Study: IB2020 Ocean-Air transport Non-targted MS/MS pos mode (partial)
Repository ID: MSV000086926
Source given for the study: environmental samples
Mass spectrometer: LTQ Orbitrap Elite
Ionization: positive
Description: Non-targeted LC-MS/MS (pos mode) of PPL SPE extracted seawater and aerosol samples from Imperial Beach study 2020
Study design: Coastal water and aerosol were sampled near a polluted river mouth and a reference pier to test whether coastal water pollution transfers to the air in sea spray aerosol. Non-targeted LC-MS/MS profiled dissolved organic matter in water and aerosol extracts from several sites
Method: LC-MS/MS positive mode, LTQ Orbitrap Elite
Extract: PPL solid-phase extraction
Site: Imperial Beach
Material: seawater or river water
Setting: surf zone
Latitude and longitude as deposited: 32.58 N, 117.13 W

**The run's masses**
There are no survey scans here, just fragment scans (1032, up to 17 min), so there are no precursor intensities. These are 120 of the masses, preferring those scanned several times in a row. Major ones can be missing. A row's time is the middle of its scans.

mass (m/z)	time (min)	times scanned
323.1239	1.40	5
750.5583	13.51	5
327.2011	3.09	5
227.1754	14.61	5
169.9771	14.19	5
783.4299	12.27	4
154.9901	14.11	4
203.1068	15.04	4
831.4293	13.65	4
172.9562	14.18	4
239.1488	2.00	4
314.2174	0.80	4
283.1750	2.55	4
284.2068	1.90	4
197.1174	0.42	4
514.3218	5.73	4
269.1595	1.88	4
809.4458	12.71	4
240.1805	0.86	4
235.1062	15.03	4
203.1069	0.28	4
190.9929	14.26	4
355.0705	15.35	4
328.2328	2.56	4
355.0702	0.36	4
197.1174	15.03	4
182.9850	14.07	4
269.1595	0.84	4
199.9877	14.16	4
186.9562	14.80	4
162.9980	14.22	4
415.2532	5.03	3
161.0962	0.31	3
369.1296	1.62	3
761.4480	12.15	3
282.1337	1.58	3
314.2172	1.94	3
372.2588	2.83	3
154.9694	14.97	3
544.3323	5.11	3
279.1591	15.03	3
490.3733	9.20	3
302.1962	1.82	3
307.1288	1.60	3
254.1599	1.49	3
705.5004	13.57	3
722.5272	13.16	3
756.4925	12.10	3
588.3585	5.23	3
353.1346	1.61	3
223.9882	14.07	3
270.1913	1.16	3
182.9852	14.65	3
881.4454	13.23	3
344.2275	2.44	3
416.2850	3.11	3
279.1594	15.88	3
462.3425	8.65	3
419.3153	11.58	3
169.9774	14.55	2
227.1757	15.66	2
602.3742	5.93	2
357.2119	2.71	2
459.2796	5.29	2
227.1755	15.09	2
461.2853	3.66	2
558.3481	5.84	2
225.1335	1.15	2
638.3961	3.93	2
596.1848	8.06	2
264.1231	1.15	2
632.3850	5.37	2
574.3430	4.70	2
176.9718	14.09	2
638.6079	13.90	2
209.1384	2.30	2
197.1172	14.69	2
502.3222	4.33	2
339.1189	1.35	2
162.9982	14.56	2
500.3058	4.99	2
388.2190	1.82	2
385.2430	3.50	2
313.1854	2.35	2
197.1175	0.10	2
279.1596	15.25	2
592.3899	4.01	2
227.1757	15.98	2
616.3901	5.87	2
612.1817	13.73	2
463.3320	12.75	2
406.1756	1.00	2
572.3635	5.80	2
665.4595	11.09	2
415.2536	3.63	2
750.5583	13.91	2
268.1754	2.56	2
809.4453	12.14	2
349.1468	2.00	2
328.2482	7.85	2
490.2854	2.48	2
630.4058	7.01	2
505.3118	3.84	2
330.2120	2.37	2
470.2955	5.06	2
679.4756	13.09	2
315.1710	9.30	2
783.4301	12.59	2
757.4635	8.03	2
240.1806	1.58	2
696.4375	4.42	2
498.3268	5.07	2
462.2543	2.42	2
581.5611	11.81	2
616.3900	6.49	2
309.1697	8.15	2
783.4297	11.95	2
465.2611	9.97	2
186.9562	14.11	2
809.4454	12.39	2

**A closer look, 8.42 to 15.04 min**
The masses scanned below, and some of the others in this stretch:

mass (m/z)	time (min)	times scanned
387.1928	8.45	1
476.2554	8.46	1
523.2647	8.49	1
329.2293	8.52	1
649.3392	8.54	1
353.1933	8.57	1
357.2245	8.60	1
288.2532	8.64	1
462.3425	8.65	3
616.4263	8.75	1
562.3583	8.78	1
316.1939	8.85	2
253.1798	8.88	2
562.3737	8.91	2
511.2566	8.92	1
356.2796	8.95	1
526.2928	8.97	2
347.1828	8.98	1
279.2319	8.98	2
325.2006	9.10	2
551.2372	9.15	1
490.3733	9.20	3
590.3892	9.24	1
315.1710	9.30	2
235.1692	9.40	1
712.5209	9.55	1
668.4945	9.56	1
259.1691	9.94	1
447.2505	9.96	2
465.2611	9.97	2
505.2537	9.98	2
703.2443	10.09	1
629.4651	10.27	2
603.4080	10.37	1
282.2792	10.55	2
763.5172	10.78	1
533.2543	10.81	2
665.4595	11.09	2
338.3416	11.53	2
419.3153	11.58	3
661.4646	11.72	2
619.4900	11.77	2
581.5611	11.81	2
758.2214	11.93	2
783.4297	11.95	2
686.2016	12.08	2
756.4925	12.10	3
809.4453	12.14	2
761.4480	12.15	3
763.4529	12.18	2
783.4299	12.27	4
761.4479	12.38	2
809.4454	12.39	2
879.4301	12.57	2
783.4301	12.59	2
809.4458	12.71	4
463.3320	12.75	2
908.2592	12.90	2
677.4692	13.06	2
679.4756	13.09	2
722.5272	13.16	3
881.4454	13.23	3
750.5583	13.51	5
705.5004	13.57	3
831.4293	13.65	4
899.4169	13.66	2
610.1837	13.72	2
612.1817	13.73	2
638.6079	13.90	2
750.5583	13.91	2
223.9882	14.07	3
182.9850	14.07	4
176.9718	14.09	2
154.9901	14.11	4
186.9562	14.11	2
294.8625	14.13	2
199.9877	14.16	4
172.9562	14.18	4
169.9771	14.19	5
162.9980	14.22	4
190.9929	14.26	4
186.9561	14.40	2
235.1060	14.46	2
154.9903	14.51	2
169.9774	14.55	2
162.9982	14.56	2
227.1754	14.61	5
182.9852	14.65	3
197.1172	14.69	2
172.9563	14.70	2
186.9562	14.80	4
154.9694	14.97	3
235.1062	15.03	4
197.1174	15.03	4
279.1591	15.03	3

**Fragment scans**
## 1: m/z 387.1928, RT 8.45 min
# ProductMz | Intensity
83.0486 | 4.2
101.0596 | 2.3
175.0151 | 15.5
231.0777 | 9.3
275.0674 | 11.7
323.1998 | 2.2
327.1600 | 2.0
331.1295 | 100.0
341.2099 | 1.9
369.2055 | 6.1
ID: Mass differences fit C4H8 to 331.1295. Tentative formulas, best first: C24H28NaO3+, score 0.11. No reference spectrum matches.

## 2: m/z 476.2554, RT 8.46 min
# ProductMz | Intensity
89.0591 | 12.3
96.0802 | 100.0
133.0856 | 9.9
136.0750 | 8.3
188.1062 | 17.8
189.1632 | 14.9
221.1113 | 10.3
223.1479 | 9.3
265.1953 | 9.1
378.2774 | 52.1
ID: Mass differences fit H3PO4 to 378.2774. Small ions: 136.0750 C8H10NO+, 96.0802 C6H10N+, 89.0591 C4H9O2+. Tentative formulas, best first: C26H39NO5P+, score 0.48. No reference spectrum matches.

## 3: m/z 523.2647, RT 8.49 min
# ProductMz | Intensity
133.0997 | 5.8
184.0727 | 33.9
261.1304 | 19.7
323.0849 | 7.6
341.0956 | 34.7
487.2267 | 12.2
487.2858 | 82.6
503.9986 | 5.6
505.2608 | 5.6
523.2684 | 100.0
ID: Mass differences fit HCl to 487.2858. Formula: undetermined. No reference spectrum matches.

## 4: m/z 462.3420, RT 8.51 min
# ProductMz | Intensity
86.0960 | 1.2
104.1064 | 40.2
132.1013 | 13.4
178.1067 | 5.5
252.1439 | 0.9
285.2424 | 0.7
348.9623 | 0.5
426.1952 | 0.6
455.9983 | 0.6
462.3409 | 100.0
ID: Composition C24H48NO7+; not identified further.
Assigned peaks:
  462.3409 = precursor
  178.1067 = C7H16NO4+
  132.1013 = C6H14NO2+
  104.1064 = C5H14NO+

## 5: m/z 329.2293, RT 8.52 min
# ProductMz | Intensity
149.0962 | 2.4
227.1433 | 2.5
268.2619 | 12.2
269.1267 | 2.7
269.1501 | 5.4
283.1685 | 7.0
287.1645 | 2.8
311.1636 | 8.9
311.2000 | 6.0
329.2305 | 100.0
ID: Composition C16H34NaO5+; not identified further. Another ion of the same compound would help confirm this.

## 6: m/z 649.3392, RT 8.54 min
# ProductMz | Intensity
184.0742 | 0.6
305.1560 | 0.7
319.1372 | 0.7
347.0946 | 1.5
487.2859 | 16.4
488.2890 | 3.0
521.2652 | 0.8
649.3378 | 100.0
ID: Ion C29H54NaO14+, likely [M+Na]+ of C29H54O14; structure open.
Assigned peaks:
  649.3378 = precursor
  487.2859 = C23H44NaO9+
  347.0946 = C12H20NaO10+
  319.1372 = C14H23O8+
  305.1560 = C12H26NaO7+

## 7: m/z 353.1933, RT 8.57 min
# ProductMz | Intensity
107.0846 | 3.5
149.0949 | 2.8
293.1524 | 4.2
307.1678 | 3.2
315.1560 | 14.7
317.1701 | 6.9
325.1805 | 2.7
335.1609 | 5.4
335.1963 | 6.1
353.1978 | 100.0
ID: Mass differences fit 2 H2O to 317.1701. Small ions: 107.0846 C8H11+. Formula: undetermined. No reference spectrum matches.

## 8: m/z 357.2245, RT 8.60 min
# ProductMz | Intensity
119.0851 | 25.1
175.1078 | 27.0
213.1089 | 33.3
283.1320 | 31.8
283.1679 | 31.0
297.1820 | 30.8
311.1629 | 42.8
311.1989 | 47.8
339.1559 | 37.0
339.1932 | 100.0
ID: Composition C17H34NaO6+; not identified further. Another ion of the same compound would help confirm this.

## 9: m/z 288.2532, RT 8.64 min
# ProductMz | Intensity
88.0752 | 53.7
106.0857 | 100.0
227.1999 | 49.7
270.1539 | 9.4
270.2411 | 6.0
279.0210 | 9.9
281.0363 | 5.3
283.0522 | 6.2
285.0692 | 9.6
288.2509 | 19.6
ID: [M+H]+ of C16H33NO3; probably Lauryl diethanolamide, CCCCCCCCCCCC(=O)N(CCO)CCO or a near isomer. A better scan would help confirm this.
Assigned peaks:
  288.2509 = precursor
  270.2411 = C16H32NO2+ (loss of H2O)
  227.1999 = C14H27O2+ (loss of C2H7NO)
  106.0857 = C4H12NO2+
  88.0752 = C4H10NO+
Ranked candidates for C16H33NO3 [M+H]+:
  39% Lauryl diethanolamide, CCCCCCCCCCCC(=O)N(CCO)CCO
  61% not listed

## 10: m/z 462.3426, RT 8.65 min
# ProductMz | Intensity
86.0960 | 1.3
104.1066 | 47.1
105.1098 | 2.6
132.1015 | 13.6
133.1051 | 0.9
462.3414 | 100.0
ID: Tentatively LDGCC 14:0, CCCCCCCCCCCCCC(=O)OCC(O)COC(OCC[N+](C)(C)C)C(=O)[O-] or a related isomer (C24H47NO7, [M+H]+).
Assigned peaks:
  462.3414 = precursor
  132.1015 = C6H14NO2+
  104.1066 = C5H14NO+

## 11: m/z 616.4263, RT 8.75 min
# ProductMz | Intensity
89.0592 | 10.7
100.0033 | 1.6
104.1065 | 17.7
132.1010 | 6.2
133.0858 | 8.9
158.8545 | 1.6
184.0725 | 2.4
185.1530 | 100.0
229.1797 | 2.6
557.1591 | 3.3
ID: [M+NH4]+ of C29H58O12; best candidate, uncertain: CCCCCCCCC(=O)OCCOCCOCCOCCOCCOCCOCCOCCOCCOCCO. Class: Fatty Acyls.
Assigned peaks:
  185.1530 = C11H21O2+
  89.0592 = C4H9O2+
Ranked candidates for C29H58O12 [M+NH4]+:
  60% CCCCCCCCC(=O)OCCOCCOCCOCCOCCOCCOCCOCCOCCOCCO
  40% not listed

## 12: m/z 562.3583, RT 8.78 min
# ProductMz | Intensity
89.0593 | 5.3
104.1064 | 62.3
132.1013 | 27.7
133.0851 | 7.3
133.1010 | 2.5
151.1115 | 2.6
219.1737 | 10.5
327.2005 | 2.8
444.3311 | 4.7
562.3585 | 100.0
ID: Best ion formula, uncertain: C28H52NO10+. The call may need more than this one scan.
Assigned peaks:
  562.3585 = precursor
  444.3311 = C24H46NO6+
  327.2005 = C14H31O8+
  219.1737 = C15H23O+
  151.1115 = C10H15O+
  89.0593 = C4H9O2+

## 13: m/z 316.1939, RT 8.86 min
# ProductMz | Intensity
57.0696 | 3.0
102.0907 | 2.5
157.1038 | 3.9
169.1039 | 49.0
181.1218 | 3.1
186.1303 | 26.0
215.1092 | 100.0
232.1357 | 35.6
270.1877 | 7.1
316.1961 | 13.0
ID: Ion C16H30NO3S+, likely [M+H]+ of C16H29NO3S; structure open.
Assigned peaks:
  316.1961 = precursor
  270.1877 = C15H28NOS+ (loss of CH2O2)
  232.1357 = C11H22NO2S+ (loss of C5H8O)
  215.1092 = C11H19O2S+
  186.1303 = C10H20NS+
  169.1039 = C10H17S+

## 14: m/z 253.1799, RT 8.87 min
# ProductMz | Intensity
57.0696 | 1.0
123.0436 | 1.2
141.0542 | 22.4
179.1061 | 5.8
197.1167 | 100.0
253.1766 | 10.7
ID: Ion C15H25O3+, likely [M+H]+ of C15H24O3; structure open.
Assigned peaks:
  253.1766 = precursor
  197.1167 = C11H17O3+ (loss of C4H8)
  179.1061 = C11H15O2+ (loss of C4H10O)
  141.0542 = C7H9O3+

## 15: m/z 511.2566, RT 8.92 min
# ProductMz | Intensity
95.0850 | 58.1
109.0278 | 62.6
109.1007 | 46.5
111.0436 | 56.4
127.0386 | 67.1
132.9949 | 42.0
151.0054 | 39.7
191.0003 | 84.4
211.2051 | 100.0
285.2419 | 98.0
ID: A weak lead: SQMG 14:0, C23H44O11S, [M+H-H2O]+.
Assigned peaks:
  285.2419 = C17H33O3+
  211.2051 = C14H27O+
  191.0003 = C6H7O5S+
  151.0054 = C4H7O4S+
  132.9949 = C4H5O3S+
  127.0386 = C6H7O3+
  111.0436 = C6H7O2+
  109.1007 = C8H13+
  109.0278 = C6H5O2+
  95.0850 = C7H11+

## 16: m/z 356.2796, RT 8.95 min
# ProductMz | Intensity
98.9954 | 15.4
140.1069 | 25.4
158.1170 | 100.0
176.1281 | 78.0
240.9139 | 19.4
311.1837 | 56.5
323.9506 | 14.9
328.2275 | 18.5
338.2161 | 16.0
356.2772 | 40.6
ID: Composition C20H38NO4+; not identified further.

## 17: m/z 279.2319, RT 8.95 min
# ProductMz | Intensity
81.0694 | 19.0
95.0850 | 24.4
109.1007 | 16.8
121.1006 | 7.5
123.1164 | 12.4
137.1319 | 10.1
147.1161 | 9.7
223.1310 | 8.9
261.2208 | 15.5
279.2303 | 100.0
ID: Composition C18H31O2+; not identified further. Class: Fatty Acyls.
Assigned peaks:
  279.2303 = precursor
  261.2208 = C18H29O+ (loss of H2O)
  147.1161 = C11H15+
  137.1319 = C10H17+
  123.1164 = C9H15+
  121.1006 = C9H13+
  109.1007 = C8H13+
  95.0850 = C7H11+
  81.0694 = C6H9+

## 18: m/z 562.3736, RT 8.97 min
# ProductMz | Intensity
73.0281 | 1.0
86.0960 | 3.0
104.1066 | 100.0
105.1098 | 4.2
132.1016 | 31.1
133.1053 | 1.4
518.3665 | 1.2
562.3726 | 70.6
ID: Tentatively LDGCC 22:6, CCC=CCC=CCC=CCC=CCC=CCC=CCCC(=O)OCC(O)COC(OCC[N+](C)(C)C)C(=O)[O-] or a related isomer (C32H51NO7, [M+H]+).
Assigned peaks:
  562.3726 = precursor
  132.1016 = C6H14NO2+
  104.1066 = C5H14NO+

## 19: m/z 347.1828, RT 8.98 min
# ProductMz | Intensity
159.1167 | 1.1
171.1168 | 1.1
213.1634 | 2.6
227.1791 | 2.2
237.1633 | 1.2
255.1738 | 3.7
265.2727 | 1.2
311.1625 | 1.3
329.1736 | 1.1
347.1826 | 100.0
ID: Best ion formula, uncertain: C18H28NaO5+.
Assigned peaks:
  347.1826 = precursor
  255.1738 = C18H23O+
  227.1791 = C17H23+
  213.1634 = C16H21+
  171.1168 = C13H15+
  159.1167 = C12H15+

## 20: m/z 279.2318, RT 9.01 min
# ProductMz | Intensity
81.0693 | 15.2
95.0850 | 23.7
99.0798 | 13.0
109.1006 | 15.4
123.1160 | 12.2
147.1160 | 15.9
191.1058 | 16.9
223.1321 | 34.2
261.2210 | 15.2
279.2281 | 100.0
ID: Composition C18H31O2+; not identified further.
Assigned peaks:
  279.2281 = precursor
  261.2210 = C18H29O+ (loss of H2O)
  147.1160 = C11H15+
  123.1160 = C9H15+
  109.1006 = C8H13+
  99.0798 = C6H11O+
  95.0850 = C7H11+
  81.0693 = C6H9+

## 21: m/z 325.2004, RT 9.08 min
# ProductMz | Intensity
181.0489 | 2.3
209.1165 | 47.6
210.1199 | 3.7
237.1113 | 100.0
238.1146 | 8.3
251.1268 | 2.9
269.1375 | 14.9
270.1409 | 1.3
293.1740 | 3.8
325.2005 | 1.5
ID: Ion C18H29O5+, likely [M+H]+ of C18H28O5; structure open.
Assigned peaks:
  325.2005 = precursor
  269.1375 = C14H21O5+ (loss of C4H8)
  237.1113 = C13H17O4+ (loss of C5H12O)
  209.1165 = C12H17O3+

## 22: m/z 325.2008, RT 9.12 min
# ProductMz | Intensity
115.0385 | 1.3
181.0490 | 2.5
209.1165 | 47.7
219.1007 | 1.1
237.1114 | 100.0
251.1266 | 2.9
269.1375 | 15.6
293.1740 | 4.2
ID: Best ion formula, uncertain: C18H29O5+.
Assigned peaks:
  293.1740 = C17H25O4+ (loss of CH4O)
  269.1375 = C14H21O5+ (loss of C4H8)
  237.1114 = C13H17O4+ (loss of C5H12O)
  209.1165 = C12H17O3+

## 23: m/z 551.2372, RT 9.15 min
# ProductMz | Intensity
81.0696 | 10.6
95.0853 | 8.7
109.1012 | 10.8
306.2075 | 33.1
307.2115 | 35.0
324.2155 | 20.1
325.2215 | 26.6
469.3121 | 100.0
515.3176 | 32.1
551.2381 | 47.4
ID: Small ions: 109.1012 C8H13+, 95.0853 C7H11+, 81.0696 C6H9+. Formula: undetermined. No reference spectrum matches.

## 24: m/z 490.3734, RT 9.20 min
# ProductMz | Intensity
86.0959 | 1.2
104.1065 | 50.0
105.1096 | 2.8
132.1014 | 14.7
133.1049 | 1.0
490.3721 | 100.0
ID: [M+H]+ of C26H51NO7; probably LDGCC 16:0, CCCCCCCCCCCCCCCC(=O)OCC(O)COC(OCC[N+](C)(C)C)C(=O)[O-] or a near isomer.
Assigned peaks:
  490.3721 = precursor
  132.1014 = C6H14NO2+
  104.1065 = C5H14NO+

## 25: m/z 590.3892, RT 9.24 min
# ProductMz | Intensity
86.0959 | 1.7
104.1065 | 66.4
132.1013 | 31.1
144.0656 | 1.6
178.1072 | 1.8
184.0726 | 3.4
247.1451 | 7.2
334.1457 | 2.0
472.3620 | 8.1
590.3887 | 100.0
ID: Small ions: 132.1013 C6H14NO2+, 104.1065 C5H14NO+. Commonly read as 104.1065 (choline), though other structures fit. Tentative formulas, best first: C30H56NO10+, score 0.71. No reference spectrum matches.

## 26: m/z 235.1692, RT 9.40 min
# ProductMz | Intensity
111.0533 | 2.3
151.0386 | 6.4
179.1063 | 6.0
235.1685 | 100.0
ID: Composition C15H23O2+; not identified further. A better scan would help confirm this.

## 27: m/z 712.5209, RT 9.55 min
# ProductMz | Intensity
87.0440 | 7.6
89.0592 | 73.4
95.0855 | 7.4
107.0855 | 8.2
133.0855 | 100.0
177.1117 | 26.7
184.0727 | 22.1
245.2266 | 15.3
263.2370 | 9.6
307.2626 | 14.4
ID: Ion C36H74NO12+, likely [M+NH4]+ of C36H70O12; structure open. Class: Fatty Acyls.
Assigned peaks:
  307.2626 = C20H35O2+
  177.1117 = C8H17O4+
  107.0855 = C8H11+
  95.0855 = C7H11+
  89.0592 = C4H9O2+
  87.0440 = C4H7O2+
Ranked candidates for C36H70O12 [M+NH4]+:
  11% CCCCCCC(O)CC=CCCCCCCCC(=O)OCCOCCOCCOCCOCCOCCOCCOCCOCCO (in silico)
  3% CCCCCCC(CC=CCCCCCCCC(=O)O)OCCOCCOCCOCCOCCOCCOCCOCCOCCO (in silico)
  86% not listed

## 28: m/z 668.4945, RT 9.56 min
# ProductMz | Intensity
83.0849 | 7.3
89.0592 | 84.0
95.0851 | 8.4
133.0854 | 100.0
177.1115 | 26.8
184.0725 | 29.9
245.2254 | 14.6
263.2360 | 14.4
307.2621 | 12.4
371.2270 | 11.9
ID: Ion C34H70NO11+, likely [M+NH4]+ of C34H66O11; structure open.
Assigned peaks:
  371.2270 = C16H35O9+
  307.2621 = C20H35O2+
  263.2360 = C18H31O+
  245.2254 = C18H29+
  177.1115 = C8H17O4+
  95.0851 = C7H11+
  89.0592 = C4H9O2+
  83.0849 = C6H11+

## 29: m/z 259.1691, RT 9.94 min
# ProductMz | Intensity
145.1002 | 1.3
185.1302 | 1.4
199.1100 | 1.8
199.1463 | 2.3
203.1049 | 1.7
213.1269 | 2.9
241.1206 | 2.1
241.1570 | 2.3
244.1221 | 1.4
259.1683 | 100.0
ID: Composition C17H23O2+; not identified further.

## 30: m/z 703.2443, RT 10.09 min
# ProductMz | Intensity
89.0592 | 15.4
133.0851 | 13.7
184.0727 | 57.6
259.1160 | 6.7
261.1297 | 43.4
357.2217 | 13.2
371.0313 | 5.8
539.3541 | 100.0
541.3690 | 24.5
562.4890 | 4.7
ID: Small ions: 89.0592 C4H9O2+. Commonly read as 89.0592 (polyethylene glycol unit), though other structures fit. Formula: undetermined. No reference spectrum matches.

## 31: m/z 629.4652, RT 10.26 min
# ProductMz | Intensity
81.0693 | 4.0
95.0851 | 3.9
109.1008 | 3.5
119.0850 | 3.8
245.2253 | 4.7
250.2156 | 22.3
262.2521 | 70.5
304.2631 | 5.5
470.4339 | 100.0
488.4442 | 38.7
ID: Ion C34H66N2O6P+, likely [M+H]+ of C34H65N2O6P; structure open.
Assigned peaks:
  488.4442 = C32H58NO2+
  470.4339 = C32H56NO+
  304.2631 = C20H34NO+
  262.2521 = C18H32N+
  250.2156 = C16H28NO+
  245.2253 = C18H29+

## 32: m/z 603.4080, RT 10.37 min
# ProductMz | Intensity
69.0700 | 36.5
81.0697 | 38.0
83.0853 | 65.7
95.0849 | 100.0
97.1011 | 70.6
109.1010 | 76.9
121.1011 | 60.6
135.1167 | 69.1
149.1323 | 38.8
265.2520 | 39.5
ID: Small ions: 149.1323 C11H17+, 135.1167 C10H15+, 121.1011 C9H13+, 109.1010 C8H13+, 97.1011 C7H13+, 95.0849 C7H11+, 83.0853 C6H11+, 81.0697 C6H9+, 69.0700 C5H9+. Tentative formulas, best first: C32H59O10+, score 0.10. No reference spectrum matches.

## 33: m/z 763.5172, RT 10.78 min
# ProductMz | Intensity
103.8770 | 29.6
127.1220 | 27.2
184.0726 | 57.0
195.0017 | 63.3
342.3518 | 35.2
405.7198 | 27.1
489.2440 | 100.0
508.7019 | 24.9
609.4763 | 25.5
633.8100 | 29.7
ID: Small ions: 127.1220 C7H15N2+. Formula: undetermined. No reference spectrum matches.

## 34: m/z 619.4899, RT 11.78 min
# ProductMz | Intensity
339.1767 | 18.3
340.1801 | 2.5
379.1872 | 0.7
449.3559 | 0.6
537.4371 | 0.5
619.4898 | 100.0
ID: Best ion formula, uncertain: C36H68NaO6+. A better scan would help confirm this.
Assigned peaks:
  619.4898 = precursor
  339.1767 = C16H28NaO6+

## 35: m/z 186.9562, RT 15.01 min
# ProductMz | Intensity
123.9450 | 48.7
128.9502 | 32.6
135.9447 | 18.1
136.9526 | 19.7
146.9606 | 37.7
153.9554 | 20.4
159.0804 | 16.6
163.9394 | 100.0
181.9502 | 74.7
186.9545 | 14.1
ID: Reads as inorganic or metal-containing ion.

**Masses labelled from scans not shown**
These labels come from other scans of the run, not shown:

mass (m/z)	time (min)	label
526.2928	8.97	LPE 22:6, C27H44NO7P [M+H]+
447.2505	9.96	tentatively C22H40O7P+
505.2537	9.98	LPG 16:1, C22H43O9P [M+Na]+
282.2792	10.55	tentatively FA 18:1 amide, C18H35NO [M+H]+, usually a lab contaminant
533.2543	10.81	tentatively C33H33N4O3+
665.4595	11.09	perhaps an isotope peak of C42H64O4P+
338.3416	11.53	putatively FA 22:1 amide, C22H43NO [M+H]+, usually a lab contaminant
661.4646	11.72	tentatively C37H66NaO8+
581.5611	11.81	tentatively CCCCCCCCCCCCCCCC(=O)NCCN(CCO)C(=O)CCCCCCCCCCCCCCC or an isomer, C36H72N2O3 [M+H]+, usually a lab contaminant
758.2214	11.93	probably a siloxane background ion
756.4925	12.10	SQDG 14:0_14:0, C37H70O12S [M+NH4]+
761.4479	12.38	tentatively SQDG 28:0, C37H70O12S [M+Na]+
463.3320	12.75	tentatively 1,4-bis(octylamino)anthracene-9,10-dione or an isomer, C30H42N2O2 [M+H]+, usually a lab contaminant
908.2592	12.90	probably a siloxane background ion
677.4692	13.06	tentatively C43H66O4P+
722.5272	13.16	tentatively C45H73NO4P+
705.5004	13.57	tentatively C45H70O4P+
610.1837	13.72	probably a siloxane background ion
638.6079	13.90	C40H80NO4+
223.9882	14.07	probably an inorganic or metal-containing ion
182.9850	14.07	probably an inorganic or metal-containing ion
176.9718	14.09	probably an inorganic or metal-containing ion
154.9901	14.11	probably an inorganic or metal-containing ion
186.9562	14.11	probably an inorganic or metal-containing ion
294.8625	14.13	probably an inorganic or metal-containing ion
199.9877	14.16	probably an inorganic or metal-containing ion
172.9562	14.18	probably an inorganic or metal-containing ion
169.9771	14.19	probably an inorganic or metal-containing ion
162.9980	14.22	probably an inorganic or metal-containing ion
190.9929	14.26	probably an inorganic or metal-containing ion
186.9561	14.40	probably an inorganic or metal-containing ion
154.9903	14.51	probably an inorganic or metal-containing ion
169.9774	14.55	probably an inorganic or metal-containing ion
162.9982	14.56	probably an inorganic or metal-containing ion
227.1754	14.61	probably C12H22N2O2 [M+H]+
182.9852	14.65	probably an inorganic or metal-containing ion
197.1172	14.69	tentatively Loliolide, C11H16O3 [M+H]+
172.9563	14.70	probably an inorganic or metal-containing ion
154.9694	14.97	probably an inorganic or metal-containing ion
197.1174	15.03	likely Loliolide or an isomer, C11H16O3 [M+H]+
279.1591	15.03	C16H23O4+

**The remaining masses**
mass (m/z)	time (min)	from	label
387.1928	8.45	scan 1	unassigned
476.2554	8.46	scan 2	unassigned
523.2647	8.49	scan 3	unassigned
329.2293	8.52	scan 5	probably C16H34NaO5+
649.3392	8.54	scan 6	probably C29H54O14 [M+Na]+
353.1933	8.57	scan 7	unassigned
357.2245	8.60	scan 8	probably C17H34NaO6+
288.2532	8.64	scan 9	likely Lauryl diethanolamide or an isomer, C16H33NO3 [M+H]+, usually a lab contaminant
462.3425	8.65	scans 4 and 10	tentatively LDGCC 14:0 or an isomer, C24H47NO7 [M+H]+
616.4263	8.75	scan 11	tentatively CCCCCCCCC(=O)OCCOCCOCCOCCOCCOCCOCCOCCOCCOCCO, C29H58O12 [M+NH4]+, usually a lab contaminant
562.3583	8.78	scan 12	tentatively C28H52NO10+
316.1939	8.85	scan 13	probably C16H29NO3S [M+H]+
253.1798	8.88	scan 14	probably C15H24O3 [M+H]+
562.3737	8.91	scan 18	tentatively LDGCC 22:6 or an isomer, C32H51NO7 [M+H]+
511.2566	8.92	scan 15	tentatively SQMG 14:0, C23H44O11S [M+H-H2O]+
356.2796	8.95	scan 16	probably C20H38NO4+
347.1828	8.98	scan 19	tentatively C18H28NaO5+
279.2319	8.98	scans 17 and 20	C18H31O2+
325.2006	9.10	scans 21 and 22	probably C18H28O5 [M+H]+
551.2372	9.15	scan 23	unassigned
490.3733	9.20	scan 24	likely LDGCC 16:0 or an isomer, C26H51NO7 [M+H]+
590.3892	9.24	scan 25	unassigned
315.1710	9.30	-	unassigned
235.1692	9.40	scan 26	probably C15H23O2+
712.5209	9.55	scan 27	probably C36H70O12 [M+NH4]+
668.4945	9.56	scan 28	probably C34H66O11 [M+NH4]+
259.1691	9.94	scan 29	probably C17H23O2+
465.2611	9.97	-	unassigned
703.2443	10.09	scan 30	unassigned
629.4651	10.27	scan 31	probably C34H65N2O6P [M+H]+
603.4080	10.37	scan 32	unassigned
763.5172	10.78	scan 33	unassigned
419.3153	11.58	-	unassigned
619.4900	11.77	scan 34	tentatively C36H68NaO6+
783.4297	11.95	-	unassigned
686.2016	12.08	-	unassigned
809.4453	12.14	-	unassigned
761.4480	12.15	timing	probably [M+Na]+ of the molecule that gives 756.4925 (SQDG 14:0_14:0)
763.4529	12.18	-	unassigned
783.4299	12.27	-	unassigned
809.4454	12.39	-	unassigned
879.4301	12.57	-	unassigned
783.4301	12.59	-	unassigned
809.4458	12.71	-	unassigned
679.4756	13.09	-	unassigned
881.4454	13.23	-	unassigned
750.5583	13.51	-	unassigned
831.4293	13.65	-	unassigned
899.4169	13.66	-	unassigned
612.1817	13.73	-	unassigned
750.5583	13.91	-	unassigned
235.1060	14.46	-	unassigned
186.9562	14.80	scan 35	probably an inorganic or metal-containing ion
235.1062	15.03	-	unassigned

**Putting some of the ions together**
- At 12.10 min, 2 masses probably come from one molecule, SQDG 14:0_14:0 (C37H70O12S): 756.4925 [M+NH4]+ and 761.4480 [M+Na]+.